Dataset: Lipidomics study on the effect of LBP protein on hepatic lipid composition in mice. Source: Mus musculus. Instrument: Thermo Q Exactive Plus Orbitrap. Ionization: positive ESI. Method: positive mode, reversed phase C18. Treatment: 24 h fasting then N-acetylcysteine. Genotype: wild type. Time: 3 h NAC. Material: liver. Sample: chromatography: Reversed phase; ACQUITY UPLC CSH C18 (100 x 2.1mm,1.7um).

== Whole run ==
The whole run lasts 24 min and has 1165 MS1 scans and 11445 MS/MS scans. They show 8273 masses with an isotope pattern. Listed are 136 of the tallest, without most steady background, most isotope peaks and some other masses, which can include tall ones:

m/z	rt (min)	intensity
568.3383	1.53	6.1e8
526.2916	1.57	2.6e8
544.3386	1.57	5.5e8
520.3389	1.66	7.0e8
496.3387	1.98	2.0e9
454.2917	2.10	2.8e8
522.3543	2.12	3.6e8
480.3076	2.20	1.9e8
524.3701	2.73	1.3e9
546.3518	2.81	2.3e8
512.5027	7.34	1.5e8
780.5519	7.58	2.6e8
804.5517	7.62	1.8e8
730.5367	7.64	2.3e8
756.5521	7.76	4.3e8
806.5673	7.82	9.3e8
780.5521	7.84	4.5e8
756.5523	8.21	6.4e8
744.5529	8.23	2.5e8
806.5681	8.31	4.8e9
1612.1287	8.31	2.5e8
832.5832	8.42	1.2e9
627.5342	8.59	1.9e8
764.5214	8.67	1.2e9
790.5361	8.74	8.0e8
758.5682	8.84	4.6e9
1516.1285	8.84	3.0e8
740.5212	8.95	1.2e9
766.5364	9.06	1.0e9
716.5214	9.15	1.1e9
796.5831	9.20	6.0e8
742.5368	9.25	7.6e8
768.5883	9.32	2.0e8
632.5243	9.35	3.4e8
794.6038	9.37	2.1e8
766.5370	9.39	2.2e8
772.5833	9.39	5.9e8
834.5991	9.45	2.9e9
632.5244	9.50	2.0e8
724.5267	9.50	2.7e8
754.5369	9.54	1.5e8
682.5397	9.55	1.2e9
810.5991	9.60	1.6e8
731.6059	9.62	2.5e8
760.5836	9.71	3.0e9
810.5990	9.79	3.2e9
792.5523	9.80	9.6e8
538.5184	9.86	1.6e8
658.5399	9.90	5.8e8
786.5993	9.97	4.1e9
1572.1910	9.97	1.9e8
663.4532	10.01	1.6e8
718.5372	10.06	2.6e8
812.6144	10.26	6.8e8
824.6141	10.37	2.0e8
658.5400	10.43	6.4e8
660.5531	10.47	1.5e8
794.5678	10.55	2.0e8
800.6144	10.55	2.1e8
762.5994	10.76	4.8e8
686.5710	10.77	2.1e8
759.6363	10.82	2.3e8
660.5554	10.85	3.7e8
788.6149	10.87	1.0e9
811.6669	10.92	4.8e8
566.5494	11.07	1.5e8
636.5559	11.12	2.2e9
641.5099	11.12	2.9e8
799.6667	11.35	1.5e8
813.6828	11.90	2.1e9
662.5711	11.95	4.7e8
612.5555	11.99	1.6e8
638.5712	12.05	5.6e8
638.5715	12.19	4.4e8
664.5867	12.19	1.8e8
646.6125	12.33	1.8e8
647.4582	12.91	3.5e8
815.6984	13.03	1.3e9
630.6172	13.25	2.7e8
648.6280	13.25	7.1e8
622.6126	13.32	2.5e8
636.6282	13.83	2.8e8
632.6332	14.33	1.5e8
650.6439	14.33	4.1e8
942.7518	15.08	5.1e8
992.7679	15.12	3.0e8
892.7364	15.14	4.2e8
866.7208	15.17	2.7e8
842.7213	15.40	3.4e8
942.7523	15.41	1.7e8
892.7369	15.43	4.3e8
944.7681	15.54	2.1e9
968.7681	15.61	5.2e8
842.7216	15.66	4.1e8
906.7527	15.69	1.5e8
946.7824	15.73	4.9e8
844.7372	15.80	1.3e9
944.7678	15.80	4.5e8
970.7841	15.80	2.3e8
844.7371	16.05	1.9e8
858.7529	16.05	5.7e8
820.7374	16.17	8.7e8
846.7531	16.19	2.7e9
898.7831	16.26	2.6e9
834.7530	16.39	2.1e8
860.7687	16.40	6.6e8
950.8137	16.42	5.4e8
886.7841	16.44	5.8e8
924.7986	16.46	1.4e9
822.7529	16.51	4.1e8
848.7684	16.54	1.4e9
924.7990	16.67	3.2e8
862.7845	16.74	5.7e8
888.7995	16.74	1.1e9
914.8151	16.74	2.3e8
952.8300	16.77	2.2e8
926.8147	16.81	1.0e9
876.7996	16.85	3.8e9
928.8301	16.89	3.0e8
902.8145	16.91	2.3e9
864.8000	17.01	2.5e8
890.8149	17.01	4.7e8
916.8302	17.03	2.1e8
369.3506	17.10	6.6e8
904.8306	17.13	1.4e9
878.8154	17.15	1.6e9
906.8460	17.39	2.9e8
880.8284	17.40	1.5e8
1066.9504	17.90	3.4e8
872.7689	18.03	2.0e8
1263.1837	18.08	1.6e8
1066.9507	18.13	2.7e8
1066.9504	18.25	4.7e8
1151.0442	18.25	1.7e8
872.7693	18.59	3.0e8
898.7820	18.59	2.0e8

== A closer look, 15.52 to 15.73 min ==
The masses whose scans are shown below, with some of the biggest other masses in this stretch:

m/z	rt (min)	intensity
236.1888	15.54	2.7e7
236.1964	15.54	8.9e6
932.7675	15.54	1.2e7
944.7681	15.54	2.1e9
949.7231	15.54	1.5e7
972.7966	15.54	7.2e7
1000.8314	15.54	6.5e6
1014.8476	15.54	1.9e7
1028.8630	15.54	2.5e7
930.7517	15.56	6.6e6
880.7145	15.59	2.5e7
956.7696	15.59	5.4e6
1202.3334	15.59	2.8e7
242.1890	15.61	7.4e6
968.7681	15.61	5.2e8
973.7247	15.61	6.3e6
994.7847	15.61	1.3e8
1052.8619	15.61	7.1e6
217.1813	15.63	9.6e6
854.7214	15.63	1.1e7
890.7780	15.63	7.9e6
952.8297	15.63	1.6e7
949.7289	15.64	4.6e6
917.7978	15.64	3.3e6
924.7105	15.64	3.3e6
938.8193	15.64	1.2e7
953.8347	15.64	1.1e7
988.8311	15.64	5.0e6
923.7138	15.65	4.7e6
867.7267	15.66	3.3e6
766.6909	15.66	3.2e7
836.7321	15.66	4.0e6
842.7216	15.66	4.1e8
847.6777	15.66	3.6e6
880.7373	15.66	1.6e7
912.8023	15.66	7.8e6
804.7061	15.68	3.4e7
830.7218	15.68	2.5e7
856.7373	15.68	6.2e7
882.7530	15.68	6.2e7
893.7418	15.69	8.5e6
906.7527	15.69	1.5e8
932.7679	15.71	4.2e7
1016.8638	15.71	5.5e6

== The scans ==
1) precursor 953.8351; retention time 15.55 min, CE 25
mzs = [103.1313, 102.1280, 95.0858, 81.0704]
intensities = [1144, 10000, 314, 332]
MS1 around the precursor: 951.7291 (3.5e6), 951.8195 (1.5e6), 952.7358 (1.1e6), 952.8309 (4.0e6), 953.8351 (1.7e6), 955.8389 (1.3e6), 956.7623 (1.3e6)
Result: Best ion formula, uncertain: C61H110NO6+. What was isolated is the M+1 isotope of that ion.

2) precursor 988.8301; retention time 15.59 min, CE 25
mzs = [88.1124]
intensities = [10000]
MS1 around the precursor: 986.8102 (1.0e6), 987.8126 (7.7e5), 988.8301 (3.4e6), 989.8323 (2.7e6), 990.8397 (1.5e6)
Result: Best ion formula, uncertain: C64H110NO6+. A better scan would help confirm this.

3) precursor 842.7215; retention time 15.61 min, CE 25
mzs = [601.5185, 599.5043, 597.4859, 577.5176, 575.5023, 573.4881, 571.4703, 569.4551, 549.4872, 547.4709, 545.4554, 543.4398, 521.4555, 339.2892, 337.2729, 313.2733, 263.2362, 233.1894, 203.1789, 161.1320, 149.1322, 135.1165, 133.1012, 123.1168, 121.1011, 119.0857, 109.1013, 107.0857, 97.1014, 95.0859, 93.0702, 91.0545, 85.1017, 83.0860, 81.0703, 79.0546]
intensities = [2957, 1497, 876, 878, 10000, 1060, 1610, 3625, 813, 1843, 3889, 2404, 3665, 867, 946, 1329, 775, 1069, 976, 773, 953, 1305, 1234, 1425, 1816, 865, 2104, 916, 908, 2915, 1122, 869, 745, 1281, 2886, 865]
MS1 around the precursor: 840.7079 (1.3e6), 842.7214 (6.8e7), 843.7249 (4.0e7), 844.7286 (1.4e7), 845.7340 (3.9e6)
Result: [M+NH4]+ of TG 50:5, C53H92O6 (rule-based lipid annotation).
Annotated peaks:
  601.5185: C39H69O4+
  599.5043: C39H67O4+
  577.5176: C37H69O4+
  575.5023: C37H67O4+
  573.4881: C37H65O4+
  569.4551: C37H61O4+
  549.4872: C35H65O4+
  547.4709: C35H63O4+
  545.4554: C35H61O4+
  543.4398: C35H59O4+
  521.4555: C33H61O4+
  339.2892: C21H39O3+
  337.2729: C21H37O3+
  313.2733: C19H37O3+
  233.1894: C16H25O+
  203.1789: C15H23+
  161.1320: C12H17+
  149.1322: C11H17+
  135.1165: C10H15+
  133.1012: C10H13+
  123.1168: C9H15+
  121.1011: C9H13+
  119.0857: C9H11+
  109.1013: C8H13+
  107.0857: C8H11+
  97.1014: C7H13+
  95.0859: C7H11+
  93.0702: C7H9+
  91.0545: C7H7+
  85.1017: C6H13+
  83.0860: C6H11+
  81.0703: C6H9+
  79.0546: C6H7+

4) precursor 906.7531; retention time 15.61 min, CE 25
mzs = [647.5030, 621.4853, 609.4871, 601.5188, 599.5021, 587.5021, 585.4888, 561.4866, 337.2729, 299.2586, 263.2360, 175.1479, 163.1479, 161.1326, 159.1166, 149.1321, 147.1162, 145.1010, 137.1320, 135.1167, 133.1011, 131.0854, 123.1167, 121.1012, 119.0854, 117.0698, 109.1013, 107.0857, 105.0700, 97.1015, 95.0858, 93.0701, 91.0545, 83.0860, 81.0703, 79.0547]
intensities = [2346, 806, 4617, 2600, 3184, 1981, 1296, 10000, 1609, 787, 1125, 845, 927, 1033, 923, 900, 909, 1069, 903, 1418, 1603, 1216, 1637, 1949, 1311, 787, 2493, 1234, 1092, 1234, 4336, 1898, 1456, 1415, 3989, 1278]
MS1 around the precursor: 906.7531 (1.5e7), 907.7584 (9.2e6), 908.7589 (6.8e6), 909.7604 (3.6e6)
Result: Level 3: TG 55:8 | C58H96O6 | [M+NH4]+.
Annotated peaks:
  647.5030: C43H67O4+
  609.4871: C40H65O4+
  601.5188: C39H69O4+
  599.5021: C39H67O4+
  587.5021: C38H67O4+
  585.4888: C38H65O4+
  561.4866: C36H65O4+
  299.2586: C18H35O3+
  175.1479: C13H19+
  163.1479: C12H19+
  161.1326: C12H17+
  159.1166: C12H15+
  149.1321: C11H17+
  147.1162: C11H15+
  145.1010: C11H13+
  137.1320: C10H17+
  135.1167: C10H15+
  133.1011: C10H13+
  131.0854: C10H11+
  123.1167: C9H15+
  121.1012: C9H13+
  119.0854: C9H11+
  117.0698: C9H9+
  109.1013: C8H13+
  107.0857: C8H11+
  105.0700: C8H9+
  97.1015: C7H13+
  95.0858: C7H11+
  93.0701: C7H9+
  91.0545: C7H7+
  83.0860: C6H11+
  81.0703: C6H9+
  79.0547: C6H7+

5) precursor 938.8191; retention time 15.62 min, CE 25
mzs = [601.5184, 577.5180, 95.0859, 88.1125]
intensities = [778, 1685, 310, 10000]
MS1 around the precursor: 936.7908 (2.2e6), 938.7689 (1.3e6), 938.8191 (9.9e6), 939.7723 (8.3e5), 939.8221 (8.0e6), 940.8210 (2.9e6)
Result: Best ion formula, uncertain: C60H108NO6+.
Annotated peaks:
  601.5184: C39H69O4+
  577.5180: C37H69O4+

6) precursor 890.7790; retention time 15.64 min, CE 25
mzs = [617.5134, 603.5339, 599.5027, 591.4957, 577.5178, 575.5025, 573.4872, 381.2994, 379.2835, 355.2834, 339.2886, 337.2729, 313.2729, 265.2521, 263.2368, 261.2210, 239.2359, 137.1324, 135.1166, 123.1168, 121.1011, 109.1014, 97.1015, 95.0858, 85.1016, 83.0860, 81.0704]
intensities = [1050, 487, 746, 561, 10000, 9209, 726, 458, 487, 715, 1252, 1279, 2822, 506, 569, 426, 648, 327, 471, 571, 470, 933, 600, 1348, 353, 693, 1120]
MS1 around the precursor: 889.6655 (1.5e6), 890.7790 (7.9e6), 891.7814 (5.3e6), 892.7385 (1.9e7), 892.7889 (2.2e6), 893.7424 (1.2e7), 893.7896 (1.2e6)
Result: Best ion formula, uncertain: C55H104NO7+.
Annotated peaks:
  617.5134: C39H69O5+
  603.5339: C39H71O4+
  577.5178: C37H69O4+
  575.5025: C37H67O4+
  573.4872: C37H65O4+
  381.2994: C23H41O4+
  379.2835: C23H39O4+
  355.2834: C21H39O4+
  339.2886: C21H39O3+
  265.2521: C18H33O+
  263.2368: C18H31O+
  261.2210: C18H29O+
  135.1166: C10H15+
  123.1168: C9H15+
  121.1011: C9H13+
  109.1014: C8H13+
  97.1015: C7H13+
  95.0858: C7H11+
  83.0860: C6H11+
  81.0704: C6H9+

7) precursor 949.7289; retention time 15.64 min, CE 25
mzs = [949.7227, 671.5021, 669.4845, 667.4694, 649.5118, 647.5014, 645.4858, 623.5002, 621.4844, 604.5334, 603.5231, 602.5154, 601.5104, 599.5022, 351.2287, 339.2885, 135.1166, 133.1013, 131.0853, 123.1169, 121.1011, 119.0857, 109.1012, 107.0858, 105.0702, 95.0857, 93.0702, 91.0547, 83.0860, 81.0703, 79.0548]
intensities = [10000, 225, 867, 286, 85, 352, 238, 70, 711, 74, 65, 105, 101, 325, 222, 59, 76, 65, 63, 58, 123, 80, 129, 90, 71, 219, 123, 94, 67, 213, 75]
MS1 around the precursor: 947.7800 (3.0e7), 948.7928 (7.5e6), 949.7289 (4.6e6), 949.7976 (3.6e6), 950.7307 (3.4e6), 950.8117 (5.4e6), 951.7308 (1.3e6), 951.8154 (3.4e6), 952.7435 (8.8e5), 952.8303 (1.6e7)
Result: Likely formula C61H98O6 ([M+Na]+, ion C61H98NaO6+). Likely class: Glycerolipids.
Annotated peaks:
  949.7227: C61H98NaO6+ (precursor)
  669.4845: C43H66NaO4+
  667.4694: C43H64NaO4+
  647.5014: C41H68NaO4+
  645.4858: C41H66NaO4+
  623.5002: C39H68NaO4+
  621.4844: C39H66NaO4+
  351.2287: C22H32NaO2+
  135.1166: C10H15+
  133.1013: C10H13+
  131.0853: C10H11+
  123.1169: C9H15+
  121.1011: C9H13+
  119.0857: C9H11+
  109.1012: C8H13+
  107.0858: C8H11+
  105.0702: C8H9+
  95.0857: C7H11+
  93.0702: C7H9+
  91.0547: C7H7+
  83.0860: C6H11+
  81.0703: C6H9+
  79.0548: C6H7+

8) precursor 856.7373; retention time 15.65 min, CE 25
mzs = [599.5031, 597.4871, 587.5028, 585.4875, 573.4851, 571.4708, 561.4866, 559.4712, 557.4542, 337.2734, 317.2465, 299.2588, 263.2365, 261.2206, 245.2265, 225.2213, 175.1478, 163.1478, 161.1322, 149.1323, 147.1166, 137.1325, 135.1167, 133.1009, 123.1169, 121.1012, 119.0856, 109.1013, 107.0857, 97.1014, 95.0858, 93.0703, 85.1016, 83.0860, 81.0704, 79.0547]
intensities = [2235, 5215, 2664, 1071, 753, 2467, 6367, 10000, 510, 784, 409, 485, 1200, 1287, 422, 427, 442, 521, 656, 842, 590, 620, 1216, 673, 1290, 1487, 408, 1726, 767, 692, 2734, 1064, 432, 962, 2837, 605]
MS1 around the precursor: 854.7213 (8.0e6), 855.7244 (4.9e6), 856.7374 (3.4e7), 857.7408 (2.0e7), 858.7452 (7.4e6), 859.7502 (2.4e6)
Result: triacylglycerol; TG 51:5; C54H94O6; [M+NH4]+. Sum composition; the individual chains are not resolved.
Annotated peaks:
  599.5031: C39H67O4+
  597.4871: C39H65O4+
  587.5028: C38H67O4+
  585.4875: C38H65O4+
  571.4708: C37H63O4+
  561.4866: C36H65O4+
  559.4712: C36H63O4+
  337.2734: C21H37O3+
  299.2588: C18H35O3+
  263.2365: C18H31O+
  245.2265: C18H29+
  225.2213: C15H29O+
  175.1478: C13H19+
  163.1478: C12H19+
  161.1322: C12H17+
  149.1323: C11H17+
  147.1166: C11H15+
  137.1325: C10H17+
  135.1167: C10H15+
  133.1009: C10H13+
  123.1169: C9H15+
  121.1012: C9H13+
  119.0856: C9H11+
  109.1013: C8H13+
  107.0857: C8H11+
  97.1014: C7H13+
  95.0858: C7H11+
  93.0703: C7H9+
  85.1016: C6H13+
  83.0860: C6H11+
  81.0704: C6H9+
  79.0547: C6H7+

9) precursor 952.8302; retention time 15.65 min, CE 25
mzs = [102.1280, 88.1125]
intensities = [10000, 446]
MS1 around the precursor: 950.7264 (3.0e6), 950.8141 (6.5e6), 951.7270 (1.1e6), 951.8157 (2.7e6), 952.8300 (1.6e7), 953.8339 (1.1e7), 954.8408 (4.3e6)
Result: Best ion formula, uncertain: C61H110NO6+.

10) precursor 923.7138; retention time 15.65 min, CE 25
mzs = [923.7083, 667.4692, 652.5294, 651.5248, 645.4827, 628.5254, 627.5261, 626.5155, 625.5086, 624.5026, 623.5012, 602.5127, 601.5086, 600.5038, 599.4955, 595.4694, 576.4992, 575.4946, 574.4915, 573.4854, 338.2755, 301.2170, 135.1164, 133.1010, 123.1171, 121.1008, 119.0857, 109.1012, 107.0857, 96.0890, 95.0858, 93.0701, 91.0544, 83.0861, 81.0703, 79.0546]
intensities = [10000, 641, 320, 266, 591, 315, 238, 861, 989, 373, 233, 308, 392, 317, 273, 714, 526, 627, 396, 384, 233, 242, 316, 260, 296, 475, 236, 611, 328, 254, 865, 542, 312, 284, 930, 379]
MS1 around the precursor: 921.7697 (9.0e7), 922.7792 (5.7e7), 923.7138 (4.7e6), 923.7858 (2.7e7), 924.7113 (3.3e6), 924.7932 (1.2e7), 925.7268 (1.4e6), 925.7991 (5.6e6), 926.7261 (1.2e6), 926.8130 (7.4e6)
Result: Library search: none. No formula scored well. Low-mass fragments fit 135.1164 C10H15+, 133.1010 C10H13+, 123.1171 C9H15+, 121.1008 C9H13+, 119.0857 C9H11+, 109.1012 C8H13+, 107.0857 C8H11+, 95.0858 C7H11+, 93.0701 C7H9+, 91.0544 C7H7+, 83.0861 C6H11+, 81.0703 C6H9+, 79.0546 C6H7+. The spectrum may be mixed.

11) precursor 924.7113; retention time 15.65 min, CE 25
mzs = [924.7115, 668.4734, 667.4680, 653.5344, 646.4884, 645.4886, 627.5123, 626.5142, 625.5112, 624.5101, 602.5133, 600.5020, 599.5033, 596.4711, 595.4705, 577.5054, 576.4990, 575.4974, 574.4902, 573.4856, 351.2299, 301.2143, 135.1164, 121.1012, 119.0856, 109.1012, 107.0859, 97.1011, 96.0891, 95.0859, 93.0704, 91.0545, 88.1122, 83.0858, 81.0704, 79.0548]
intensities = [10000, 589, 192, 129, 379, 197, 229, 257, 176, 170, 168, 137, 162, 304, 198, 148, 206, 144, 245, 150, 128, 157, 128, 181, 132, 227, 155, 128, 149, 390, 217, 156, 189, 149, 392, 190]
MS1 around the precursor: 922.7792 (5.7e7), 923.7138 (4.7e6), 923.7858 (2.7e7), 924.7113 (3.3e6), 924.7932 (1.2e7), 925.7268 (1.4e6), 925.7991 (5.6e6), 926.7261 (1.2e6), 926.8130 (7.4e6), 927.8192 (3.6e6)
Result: Best ion formula, uncertain: C59H96NaO6+. Likely class: Glycerolipids. What was isolated is the M+1 isotope of that ion. The spectrum may be mixed.

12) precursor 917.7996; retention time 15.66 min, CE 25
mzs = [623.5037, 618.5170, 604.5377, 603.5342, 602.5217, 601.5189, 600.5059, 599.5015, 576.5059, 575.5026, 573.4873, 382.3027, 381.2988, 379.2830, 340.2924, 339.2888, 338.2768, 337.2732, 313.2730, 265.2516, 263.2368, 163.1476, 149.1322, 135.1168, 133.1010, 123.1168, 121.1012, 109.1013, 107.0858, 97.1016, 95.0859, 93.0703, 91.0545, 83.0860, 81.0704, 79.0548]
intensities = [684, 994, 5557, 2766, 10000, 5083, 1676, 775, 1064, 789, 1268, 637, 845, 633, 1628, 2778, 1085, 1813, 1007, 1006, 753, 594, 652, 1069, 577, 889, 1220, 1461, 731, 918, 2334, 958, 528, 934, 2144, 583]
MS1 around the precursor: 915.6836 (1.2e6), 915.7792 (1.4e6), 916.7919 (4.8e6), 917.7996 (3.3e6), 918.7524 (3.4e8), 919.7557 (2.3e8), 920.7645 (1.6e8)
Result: Best ion formula, uncertain: C57H106NO7+. What was isolated is the M+1 isotope of that ion.

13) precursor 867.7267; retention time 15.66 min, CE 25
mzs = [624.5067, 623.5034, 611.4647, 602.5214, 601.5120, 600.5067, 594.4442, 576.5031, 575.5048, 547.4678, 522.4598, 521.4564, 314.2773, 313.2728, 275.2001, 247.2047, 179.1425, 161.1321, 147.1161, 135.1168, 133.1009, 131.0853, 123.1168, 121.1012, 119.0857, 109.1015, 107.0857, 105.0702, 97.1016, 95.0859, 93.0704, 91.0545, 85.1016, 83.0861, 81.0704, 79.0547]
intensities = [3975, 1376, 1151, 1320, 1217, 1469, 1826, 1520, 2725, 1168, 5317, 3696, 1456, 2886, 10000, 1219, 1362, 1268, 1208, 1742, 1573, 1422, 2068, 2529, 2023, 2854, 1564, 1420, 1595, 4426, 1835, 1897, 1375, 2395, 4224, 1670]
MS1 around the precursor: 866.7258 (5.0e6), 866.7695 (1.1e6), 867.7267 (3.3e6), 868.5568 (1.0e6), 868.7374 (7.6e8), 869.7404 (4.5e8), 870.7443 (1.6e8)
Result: Best ion formula, uncertain: C55H96NO6+.

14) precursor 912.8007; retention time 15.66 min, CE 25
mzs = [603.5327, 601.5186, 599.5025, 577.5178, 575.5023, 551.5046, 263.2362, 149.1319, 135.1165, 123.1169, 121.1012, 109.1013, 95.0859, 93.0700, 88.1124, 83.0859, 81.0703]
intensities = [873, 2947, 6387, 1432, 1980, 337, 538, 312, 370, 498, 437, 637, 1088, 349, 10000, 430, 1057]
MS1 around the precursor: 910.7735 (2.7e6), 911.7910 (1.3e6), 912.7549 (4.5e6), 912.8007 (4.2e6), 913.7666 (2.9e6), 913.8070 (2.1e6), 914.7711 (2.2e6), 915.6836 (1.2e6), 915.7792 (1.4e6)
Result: Best ion formula, uncertain: C58H106NO6+. The spectrum may be mixed.
Annotated peaks:
  601.5186: C39H69O4+
  599.5025: C39H67O4+
  577.5178: C37H69O4+
  575.5023: C37H67O4+
  123.1169: C9H15+
  121.1012: C9H13+
  109.1013: C8H13+
  95.0859: C7H11+
  83.0859: C6H11+
  81.0703: C6H9+

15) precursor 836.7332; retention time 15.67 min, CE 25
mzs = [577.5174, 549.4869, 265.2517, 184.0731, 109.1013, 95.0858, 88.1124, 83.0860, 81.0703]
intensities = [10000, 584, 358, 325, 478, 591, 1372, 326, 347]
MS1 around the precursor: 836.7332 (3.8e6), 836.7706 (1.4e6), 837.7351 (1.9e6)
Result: Best ion formula, uncertain: C51H98NO7+. This spectrum alone may not be enough to confirm it.

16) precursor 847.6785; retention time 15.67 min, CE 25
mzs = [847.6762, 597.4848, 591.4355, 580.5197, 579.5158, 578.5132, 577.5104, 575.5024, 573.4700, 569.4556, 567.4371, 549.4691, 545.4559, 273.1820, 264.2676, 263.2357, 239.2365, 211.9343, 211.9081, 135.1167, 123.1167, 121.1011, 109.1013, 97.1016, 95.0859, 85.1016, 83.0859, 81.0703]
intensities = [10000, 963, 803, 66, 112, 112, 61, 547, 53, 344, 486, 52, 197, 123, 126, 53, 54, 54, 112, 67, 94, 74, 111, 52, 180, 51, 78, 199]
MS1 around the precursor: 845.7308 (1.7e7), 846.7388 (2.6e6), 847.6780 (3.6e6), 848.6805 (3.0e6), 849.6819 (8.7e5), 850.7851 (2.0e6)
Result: Appears at about the same time as scan 3, and the two masses fit one molecule, C53H92O6, as [M+NH4]+ there and [M+Na]+ here. The ion is then C53H92NaO6+.
Annotated peaks:
  847.6762: C53H92NaO6+ (precursor)
  597.4848: C37H66NaO4+
  579.5158: C40H67O2+
  567.4371: C35H60NaO4+
  549.4691: C38H61O2+
  273.1820: C16H26NaO2+
  263.2357: C16H32NaO+
  239.2365: C16H31O+
  135.1167: C10H15+
  123.1167: C9H15+
  121.1011: C9H13+
  109.1013: C8H13+
  97.1016: C7H13+
  95.0859: C7H11+
  85.1016: C6H13+
  83.0859: C6H11+
  81.0703: C6H9+

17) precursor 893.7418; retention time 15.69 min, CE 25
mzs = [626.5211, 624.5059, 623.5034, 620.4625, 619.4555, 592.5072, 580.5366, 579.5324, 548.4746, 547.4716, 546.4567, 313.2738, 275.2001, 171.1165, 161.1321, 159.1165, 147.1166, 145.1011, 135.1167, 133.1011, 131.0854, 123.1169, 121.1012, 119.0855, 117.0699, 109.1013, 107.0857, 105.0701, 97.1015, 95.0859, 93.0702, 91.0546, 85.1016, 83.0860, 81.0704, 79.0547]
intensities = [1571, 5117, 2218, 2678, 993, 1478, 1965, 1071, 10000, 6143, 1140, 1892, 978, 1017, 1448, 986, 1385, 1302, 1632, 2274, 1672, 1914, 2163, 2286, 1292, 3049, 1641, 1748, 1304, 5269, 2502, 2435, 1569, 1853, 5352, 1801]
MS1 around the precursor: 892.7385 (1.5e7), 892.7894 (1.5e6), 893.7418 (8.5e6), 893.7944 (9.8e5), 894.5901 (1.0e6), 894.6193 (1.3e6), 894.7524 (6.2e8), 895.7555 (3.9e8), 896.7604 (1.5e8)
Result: Composition C57H98NO6+; not identified further. Likely class: Glycerolipids. What was isolated is the M+1 isotope of that ion.

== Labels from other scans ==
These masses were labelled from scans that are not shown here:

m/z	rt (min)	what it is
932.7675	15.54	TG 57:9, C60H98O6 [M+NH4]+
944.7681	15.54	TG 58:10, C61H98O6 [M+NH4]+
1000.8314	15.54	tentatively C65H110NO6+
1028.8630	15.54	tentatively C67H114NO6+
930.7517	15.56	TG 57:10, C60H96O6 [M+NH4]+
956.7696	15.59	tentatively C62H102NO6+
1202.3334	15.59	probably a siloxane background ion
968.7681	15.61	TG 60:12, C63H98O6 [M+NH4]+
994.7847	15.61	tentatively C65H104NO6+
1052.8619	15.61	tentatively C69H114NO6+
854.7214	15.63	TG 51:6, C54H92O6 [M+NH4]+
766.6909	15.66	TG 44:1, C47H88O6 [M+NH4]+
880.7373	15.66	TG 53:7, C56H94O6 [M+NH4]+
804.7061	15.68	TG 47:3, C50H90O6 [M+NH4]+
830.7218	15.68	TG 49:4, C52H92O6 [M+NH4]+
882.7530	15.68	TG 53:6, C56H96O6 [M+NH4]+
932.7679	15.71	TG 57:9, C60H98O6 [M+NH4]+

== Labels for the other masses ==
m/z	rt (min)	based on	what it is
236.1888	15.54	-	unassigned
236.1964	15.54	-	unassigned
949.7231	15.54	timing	probably [M+Na]+ of the molecule that gives 944.7681 (TG 58:10)
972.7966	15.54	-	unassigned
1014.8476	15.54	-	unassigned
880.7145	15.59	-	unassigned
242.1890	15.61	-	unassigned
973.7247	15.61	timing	probably [M+Na]+ of the molecule that gives 968.7681 (TG 60:12)
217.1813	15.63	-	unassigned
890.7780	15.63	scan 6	tentatively C55H104NO7+
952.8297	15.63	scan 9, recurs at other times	tentatively C61H110NO6+ (perhaps background, or a peak's tail)
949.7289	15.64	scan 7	probably C61H98O6 [M+Na]+
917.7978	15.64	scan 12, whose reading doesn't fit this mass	unassigned
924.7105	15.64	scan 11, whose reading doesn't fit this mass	unassigned
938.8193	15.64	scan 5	tentatively C60H108NO6+
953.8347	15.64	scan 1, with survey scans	probably an isotope peak of 952.8297
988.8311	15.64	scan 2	tentatively C64H110NO6+
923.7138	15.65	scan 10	unassigned
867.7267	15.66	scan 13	perhaps an isotope peak of C55H96NO6+
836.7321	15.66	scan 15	tentatively C51H98NO7+
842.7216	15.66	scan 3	TG 50:5, C53H92O6 [M+NH4]+
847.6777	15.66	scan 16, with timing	probably [M+Na]+ of the molecule that gives 842.7216 (TG 50:5)
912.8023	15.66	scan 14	tentatively C58H106NO6+ (the spectrum may be mixed)
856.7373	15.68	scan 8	TG 51:5, C54H94O6 [M+NH4]+
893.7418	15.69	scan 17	perhaps an isotope peak of C57H98NO6+
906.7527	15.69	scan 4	TG 55:8, C58H96O6 [M+NH4]+
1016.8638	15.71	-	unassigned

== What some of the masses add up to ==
- At 15.54 min, 2 masses probably come from one molecule, TG 58:10 (C61H98O6): 944.7681 [M+NH4]+ and 949.7231 [M+Na]+.
- At 15.61 min, 2 masses probably come from one molecule, TG 60:12 (C63H98O6): 968.7681 [M+NH4]+ and 973.7247 [M+Na]+.
- At 15.66 min, 2 masses probably come from one molecule, TG 50:5 (C53H92O6): 842.7216 [M+NH4]+ and 847.6777 [M+Na]+.